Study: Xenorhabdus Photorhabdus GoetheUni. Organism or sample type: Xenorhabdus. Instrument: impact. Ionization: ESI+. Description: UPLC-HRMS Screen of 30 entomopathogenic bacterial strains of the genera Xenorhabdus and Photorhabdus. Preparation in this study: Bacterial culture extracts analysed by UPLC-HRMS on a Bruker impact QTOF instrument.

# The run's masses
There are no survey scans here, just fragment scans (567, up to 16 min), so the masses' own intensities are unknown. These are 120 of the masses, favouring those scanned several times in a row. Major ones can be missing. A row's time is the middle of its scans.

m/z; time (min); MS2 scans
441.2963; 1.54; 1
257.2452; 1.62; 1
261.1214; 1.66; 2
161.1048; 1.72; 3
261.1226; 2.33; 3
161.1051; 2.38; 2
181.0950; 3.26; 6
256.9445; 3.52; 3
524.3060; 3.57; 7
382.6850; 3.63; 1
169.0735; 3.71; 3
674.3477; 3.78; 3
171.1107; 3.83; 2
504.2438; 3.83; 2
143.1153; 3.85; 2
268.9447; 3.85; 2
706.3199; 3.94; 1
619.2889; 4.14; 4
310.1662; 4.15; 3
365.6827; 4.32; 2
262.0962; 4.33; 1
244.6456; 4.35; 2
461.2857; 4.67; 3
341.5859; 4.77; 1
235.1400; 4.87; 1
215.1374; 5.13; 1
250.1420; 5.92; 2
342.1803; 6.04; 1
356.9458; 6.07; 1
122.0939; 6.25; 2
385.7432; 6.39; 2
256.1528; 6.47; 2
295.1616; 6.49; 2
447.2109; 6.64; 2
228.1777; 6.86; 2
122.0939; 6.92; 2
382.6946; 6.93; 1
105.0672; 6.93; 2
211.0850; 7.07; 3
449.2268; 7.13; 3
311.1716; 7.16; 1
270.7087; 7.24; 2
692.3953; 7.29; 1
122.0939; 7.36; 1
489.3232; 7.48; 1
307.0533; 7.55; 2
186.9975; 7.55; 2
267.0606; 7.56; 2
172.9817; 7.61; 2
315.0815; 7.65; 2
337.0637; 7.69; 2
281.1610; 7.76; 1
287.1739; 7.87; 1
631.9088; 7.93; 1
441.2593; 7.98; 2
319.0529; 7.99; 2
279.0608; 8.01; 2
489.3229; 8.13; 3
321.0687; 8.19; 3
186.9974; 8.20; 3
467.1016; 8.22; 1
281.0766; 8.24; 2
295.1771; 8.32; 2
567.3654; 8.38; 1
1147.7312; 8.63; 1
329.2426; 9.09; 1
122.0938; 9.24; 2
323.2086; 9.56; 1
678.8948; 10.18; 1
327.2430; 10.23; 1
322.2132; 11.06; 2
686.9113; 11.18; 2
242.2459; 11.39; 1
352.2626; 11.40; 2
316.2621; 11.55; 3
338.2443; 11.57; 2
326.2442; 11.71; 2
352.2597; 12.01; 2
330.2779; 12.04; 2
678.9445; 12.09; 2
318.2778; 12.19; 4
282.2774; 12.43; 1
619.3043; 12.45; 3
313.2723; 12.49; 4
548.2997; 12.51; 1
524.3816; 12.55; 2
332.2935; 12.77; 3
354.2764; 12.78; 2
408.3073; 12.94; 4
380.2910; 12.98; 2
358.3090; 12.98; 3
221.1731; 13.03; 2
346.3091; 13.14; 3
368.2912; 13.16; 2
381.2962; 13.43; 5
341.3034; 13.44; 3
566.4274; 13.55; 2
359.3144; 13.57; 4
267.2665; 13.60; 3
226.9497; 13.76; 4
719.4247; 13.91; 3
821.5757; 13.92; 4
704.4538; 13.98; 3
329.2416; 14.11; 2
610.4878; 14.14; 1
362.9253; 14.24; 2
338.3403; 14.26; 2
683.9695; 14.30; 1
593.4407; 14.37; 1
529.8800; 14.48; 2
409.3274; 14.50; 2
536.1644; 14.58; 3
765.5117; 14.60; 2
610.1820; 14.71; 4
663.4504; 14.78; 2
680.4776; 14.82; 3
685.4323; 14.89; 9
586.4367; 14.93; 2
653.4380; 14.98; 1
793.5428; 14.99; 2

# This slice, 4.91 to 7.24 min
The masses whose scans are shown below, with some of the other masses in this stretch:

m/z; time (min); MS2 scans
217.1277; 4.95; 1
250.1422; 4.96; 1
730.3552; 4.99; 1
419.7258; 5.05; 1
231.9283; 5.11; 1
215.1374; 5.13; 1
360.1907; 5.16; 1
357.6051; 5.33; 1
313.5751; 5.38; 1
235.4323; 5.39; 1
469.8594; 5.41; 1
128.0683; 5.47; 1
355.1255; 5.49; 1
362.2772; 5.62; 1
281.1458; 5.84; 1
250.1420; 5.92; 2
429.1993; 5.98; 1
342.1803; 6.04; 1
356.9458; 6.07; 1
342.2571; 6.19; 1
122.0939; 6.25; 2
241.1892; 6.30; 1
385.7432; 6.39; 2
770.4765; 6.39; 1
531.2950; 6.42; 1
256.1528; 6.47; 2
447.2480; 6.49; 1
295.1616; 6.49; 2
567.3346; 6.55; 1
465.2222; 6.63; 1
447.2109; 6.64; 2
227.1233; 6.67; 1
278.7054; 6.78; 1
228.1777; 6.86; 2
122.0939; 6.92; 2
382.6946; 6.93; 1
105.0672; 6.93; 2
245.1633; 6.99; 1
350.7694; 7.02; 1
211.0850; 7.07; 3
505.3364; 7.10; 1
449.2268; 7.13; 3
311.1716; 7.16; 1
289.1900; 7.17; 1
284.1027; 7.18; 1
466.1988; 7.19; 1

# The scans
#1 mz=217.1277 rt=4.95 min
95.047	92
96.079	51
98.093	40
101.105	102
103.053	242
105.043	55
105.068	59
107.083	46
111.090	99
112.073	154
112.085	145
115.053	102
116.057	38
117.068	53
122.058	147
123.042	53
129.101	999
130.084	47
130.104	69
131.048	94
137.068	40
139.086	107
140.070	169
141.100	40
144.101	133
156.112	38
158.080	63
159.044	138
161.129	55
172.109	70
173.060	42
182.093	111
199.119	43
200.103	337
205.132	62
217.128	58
Assigned product ions: 200.103 C8H14N3O3+, 129.101 C6H13N2O+. Tentative composition C8H17N4O3+.

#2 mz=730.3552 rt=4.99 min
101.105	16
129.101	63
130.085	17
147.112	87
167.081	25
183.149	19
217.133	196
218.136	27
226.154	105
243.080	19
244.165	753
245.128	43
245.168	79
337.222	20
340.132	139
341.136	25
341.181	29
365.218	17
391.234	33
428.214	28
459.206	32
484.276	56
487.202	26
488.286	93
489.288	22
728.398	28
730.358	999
Assigned ions: 147.112 C6H15N2O2+, 129.101 C6H13N2O+. Ion C35H52N7O8S+, likely [M+H]+ of C35H51N7O8S; structure open.
Structure candidates for C35H51N7O8S [M+H]+, most likely first: CSCCC(NC(=O)C1CCC(=O)N1)C(=O)N1CCCC1C(=O)NC(Cc1ccccc1)C(=O)N1CCCC1C(=O)NC(CCCCN)C(=O)O (in silico) 0.23; other 0.77

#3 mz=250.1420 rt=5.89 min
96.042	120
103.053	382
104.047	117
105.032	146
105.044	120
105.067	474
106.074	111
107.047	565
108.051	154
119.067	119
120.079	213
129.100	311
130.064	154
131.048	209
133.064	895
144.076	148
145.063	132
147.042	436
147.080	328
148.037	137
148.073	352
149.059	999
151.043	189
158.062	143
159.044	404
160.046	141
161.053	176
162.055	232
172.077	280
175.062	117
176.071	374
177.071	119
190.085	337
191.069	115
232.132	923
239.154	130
Fragment formulas: 232.132 C14H18NO2+, 149.059 C9H9O2+. Composition C14H20NO3+; not identified further.

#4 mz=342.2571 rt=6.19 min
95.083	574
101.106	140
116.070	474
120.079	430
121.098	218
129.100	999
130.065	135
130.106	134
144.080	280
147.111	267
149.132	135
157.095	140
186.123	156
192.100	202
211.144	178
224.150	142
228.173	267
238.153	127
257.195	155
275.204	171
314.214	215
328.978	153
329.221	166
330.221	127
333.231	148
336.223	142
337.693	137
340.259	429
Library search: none. No confident formula. Small ions: 149.132 C11H17+, 116.070 C5H10NO2+, 101.106 C5H13N2+.

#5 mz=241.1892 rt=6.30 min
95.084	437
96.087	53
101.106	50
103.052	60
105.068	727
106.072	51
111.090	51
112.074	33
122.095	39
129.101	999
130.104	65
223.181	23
Fragment formulas: 129.101 C6H13N2O+, 105.068 C8H9+, 95.084 C7H11+. The ion is best explained as C13H25N2O2+.

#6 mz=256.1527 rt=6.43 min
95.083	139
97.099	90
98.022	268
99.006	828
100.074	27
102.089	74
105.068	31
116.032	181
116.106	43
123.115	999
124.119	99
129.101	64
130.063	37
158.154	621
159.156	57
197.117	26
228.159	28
Fragment formulas: 158.154 C9H20NO+, 123.115 C9H15+, 99.006 C4H3O3+, 98.022 C4H4NO2+. Ion C13H22NO4+, likely [M+H]+ of C13H21NO4; structure open.

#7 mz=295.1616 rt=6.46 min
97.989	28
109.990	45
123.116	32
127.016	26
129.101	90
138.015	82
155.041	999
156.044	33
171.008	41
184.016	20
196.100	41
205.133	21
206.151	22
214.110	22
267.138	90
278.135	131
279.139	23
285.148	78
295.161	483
Ion C13H24N2NaO4+, likely [M+Na]+ of C13H24N2O4; structure open. Likely class: Carboxylic acids and derivatives.
Structure candidates for C13H24N2O4 [M+Na]+, most likely first: CC(C)CCCCCC(=O)NC(CC(N)=O)C(=O)O (in silico) 0.11; Asn-C9:0, CCCCCCCCC(=O)NC(CC(N)=O)C(=O)O (in silico) 0.05; other 0.84

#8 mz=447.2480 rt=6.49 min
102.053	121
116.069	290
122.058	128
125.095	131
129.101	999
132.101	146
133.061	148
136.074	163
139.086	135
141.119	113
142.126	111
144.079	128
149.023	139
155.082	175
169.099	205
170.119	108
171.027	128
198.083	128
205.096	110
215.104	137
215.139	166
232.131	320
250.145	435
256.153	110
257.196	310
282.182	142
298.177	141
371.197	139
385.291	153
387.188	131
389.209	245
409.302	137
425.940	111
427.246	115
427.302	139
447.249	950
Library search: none. No confident formula. Small ions: 116.069 C5H10NO2+, 102.053 C4H8NO2+.

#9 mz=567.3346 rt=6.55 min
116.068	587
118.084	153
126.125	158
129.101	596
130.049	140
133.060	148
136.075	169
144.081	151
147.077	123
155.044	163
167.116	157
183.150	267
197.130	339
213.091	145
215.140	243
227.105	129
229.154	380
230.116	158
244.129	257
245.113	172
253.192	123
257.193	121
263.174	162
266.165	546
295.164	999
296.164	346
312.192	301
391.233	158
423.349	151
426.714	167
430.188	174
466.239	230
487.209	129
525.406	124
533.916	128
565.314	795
Elutes with scan 7, and together they fit one molecule, C13H24N2O4, as [M+Na]+ there and [2M+Na]+ here. Without that clue: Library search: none. No confident formula. Small ions: 126.125 C8H16N+, 118.084 C5H12NO2+, 116.068 C5H10NO2+.

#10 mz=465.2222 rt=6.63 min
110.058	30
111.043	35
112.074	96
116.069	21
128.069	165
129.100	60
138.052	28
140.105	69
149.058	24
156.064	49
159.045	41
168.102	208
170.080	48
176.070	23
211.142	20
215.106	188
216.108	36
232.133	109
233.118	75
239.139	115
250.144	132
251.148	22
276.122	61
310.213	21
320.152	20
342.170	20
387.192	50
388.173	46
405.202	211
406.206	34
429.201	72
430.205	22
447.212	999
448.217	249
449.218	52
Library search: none. Ranked ion formulas (unconfirmed): C23H33N2O8+ 0.31. Mass differences fit H2O to 447.212, C2H4O2 to 405.202.

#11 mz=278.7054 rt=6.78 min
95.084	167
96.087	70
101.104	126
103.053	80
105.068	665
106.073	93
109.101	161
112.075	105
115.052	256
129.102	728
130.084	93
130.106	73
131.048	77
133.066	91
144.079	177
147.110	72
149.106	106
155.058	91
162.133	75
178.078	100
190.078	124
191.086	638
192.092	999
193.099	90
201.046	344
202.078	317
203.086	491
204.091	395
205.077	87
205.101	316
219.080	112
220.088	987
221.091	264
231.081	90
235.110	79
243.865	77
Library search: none. No confident formula.

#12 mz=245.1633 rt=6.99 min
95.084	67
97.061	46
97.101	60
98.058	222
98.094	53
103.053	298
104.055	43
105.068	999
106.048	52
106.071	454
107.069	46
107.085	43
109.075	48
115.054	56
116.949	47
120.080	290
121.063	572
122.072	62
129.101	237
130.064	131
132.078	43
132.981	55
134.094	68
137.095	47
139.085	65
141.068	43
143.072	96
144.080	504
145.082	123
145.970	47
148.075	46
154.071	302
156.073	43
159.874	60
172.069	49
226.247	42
Peaks explained: 144.080 C10H10N+, 121.063 C8H9O+, 105.068 C8H9+, 103.053 C8H7+. C15H21N2O+ fits the precursor's mass; [M+H]+ of C15H20N2O. Structure not assigned.

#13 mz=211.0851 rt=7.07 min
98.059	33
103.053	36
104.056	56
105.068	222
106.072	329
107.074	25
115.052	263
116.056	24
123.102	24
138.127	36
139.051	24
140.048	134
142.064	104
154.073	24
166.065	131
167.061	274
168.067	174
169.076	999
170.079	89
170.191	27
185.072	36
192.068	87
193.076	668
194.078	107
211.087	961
Fragments: 193.076 C13H9N2+, 169.076 C11H9N2+, 166.065 C12H8N+, 142.064 C10H8N+, 140.048 C10H6N+, 115.052 C9H7+. C13H10N2O, seen as [M+H]+; assigned to 1-acetyl beta carboline, CC(=O)c1nccc2c1[nH]c1ccccc12. Likely class: Harmala alkaloids.
Structure candidates for C13H10N2O [M+H]+, most likely first: 1-acetyl beta carboline, CC(=O)c1nccc2c1[nH]c1ccccc12 0.91; other 0.09

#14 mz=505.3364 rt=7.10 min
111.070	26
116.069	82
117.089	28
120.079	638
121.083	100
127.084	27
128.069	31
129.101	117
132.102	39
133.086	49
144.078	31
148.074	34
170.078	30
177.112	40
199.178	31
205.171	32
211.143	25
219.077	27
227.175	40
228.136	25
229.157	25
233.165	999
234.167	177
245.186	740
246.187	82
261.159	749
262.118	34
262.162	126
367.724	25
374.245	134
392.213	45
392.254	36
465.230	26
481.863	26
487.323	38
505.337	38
Fragments: 392.213 C20H30N3O5+, 374.245 C26H32NO+, 233.165 C14H21N2O+, 129.101 C6H13N2O+, 120.079 C8H10N+, 116.069 C5H10NO2+. Ion C27H45N4O5+, likely [M+H]+ of C27H44N4O5; structure open.

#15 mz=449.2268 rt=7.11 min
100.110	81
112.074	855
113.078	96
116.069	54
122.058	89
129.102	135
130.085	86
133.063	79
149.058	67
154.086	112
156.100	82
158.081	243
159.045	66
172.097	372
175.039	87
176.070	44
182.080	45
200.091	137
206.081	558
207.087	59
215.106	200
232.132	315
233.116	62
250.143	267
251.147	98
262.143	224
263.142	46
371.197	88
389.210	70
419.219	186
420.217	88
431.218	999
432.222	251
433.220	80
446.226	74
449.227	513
Assigned product ions: 431.218 C23H31N2O6+, 112.074 C6H10NO+. Ion C23H33N2O7+, likely [M+H]+ of C23H32N2O7; structure open.
Structure candidates for C23H32N2O7 [M+H]+, most likely first: CCCNC1CC(=O)OC1C(O)C(=O)NC(CC(C)C)C1Cc2cccc(O)c2C(=O)O1 0.13; CC(=O)OC(C1CCCN1)C(O)C(=O)NC(CC(C)C)C1Cc2cccc(O)c2C(=O)O1 (in silico) 0.04; other 0.83

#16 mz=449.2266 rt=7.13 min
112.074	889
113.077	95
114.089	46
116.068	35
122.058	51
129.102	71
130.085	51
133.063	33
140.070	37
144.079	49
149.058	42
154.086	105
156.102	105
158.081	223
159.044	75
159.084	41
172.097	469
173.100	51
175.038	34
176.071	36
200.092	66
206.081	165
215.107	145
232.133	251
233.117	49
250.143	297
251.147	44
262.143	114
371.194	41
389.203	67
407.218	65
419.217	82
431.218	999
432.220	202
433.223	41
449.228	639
Fragments: 431.218 C23H31N2O6+, 112.074 C6H10NO+. Ion C23H33N2O7+, likely [M+H]+ of C23H32N2O7; structure open.
Structure candidates for C23H32N2O7 [M+H]+, most likely first: CCCNC1CC(=O)OC1C(O)C(=O)NC(CC(C)C)C1Cc2cccc(O)c2C(=O)O1 0.13; CC(=O)OC(C1CCCN1)C(O)C(=O)NC(CC(C)C)C1Cc2cccc(O)c2C(=O)O1 (in silico) 0.04; other 0.83

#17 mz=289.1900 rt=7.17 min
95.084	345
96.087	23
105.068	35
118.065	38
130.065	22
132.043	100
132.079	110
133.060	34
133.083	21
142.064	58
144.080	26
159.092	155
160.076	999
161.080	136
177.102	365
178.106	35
Assigned ions: 177.102 C10H13N2O+, 160.076 C10H10NO+, 95.084 C7H11+. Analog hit: Trp-C7:0 | CCCCCCC(=O)NC(Cc1c[nH]c2ccccc12)C(=O)O | [M+H]+ | delta -27.9949 | -CO. So [M+H]+ of C17H24N2O2. The scaffold is a hypothesis.

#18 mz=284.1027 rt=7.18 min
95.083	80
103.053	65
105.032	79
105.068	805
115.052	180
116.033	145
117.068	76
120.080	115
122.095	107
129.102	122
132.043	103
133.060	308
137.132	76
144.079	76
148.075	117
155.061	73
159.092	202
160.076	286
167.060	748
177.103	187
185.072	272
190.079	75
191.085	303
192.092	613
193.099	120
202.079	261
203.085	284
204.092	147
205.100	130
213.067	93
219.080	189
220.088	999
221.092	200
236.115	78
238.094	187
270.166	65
Tentative composition C15H14N3O3+. This scan alone may not settle the call.

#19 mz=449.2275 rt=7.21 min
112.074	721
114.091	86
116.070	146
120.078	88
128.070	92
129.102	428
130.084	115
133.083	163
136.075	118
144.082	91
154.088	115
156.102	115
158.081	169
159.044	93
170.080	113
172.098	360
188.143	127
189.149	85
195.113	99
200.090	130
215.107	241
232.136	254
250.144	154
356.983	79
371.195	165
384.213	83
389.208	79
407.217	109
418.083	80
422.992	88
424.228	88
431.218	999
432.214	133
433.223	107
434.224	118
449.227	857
Assigned product ions: 431.218 C23H31N2O6+, 112.074 C6H10NO+. Ion C23H33N2O7+, likely [M+H]+ of C23H32N2O7; structure open.
Structure candidates for C23H32N2O7 [M+H]+, most likely first: CCCNC1CC(=O)OC1C(O)C(=O)NC(CC(C)C)C1Cc2cccc(O)c2C(=O)O1 0.13; CC(=O)OC(C1CCCN1)C(O)C(=O)NC(CC(C)C)C1Cc2cccc(O)c2C(=O)O1 (in silico) 0.04; other 0.83

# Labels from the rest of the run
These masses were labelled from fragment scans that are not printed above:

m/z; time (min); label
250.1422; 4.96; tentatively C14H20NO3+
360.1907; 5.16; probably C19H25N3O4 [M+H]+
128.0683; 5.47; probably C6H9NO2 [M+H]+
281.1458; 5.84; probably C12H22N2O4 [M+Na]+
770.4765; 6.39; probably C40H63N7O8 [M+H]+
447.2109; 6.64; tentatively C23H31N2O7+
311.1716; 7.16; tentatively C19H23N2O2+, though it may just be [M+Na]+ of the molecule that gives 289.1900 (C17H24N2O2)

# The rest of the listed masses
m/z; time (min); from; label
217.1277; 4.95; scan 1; tentatively C8H17N4O3+
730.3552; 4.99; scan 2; probably C35H51N7O8S [M+H]+
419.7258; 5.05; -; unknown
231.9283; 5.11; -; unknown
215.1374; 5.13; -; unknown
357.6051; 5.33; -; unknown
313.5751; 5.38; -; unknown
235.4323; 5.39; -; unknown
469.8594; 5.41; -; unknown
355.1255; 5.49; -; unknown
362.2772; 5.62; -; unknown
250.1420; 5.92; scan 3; C14H20NO3+
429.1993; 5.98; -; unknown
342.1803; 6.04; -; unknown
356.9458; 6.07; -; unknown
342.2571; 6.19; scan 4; unknown
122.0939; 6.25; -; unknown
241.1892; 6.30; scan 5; C13H25N2O2+
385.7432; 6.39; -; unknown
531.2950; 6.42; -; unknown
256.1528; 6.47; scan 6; probably C13H21NO4 [M+H]+
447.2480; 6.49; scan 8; unknown
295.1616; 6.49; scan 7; probably C13H24N2O4 [M+Na]+
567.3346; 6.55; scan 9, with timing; probably [2M+Na]+ of the molecule that gives 295.1616 (C13H24N2O4)
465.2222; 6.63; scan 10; unknown
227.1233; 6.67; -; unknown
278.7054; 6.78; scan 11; unknown
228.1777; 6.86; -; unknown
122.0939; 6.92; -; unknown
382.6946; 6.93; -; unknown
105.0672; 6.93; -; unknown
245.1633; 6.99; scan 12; probably C15H20N2O [M+H]+
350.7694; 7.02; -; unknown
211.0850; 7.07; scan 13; 1-acetyl beta carboline, C13H10N2O [M+H]+
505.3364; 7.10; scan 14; probably C27H44N4O5 [M+H]+
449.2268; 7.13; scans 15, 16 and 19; probably C23H32N2O7 [M+H]+
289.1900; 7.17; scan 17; probably C17H24N2O2 [M+H]+
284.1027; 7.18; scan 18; tentatively C15H14N3O3+
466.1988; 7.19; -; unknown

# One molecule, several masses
- At 6.49 min, 2 masses probably come from one molecule, C13H24N2O4: 295.1616 [M+Na]+ and 567.3346 [2M+Na]+.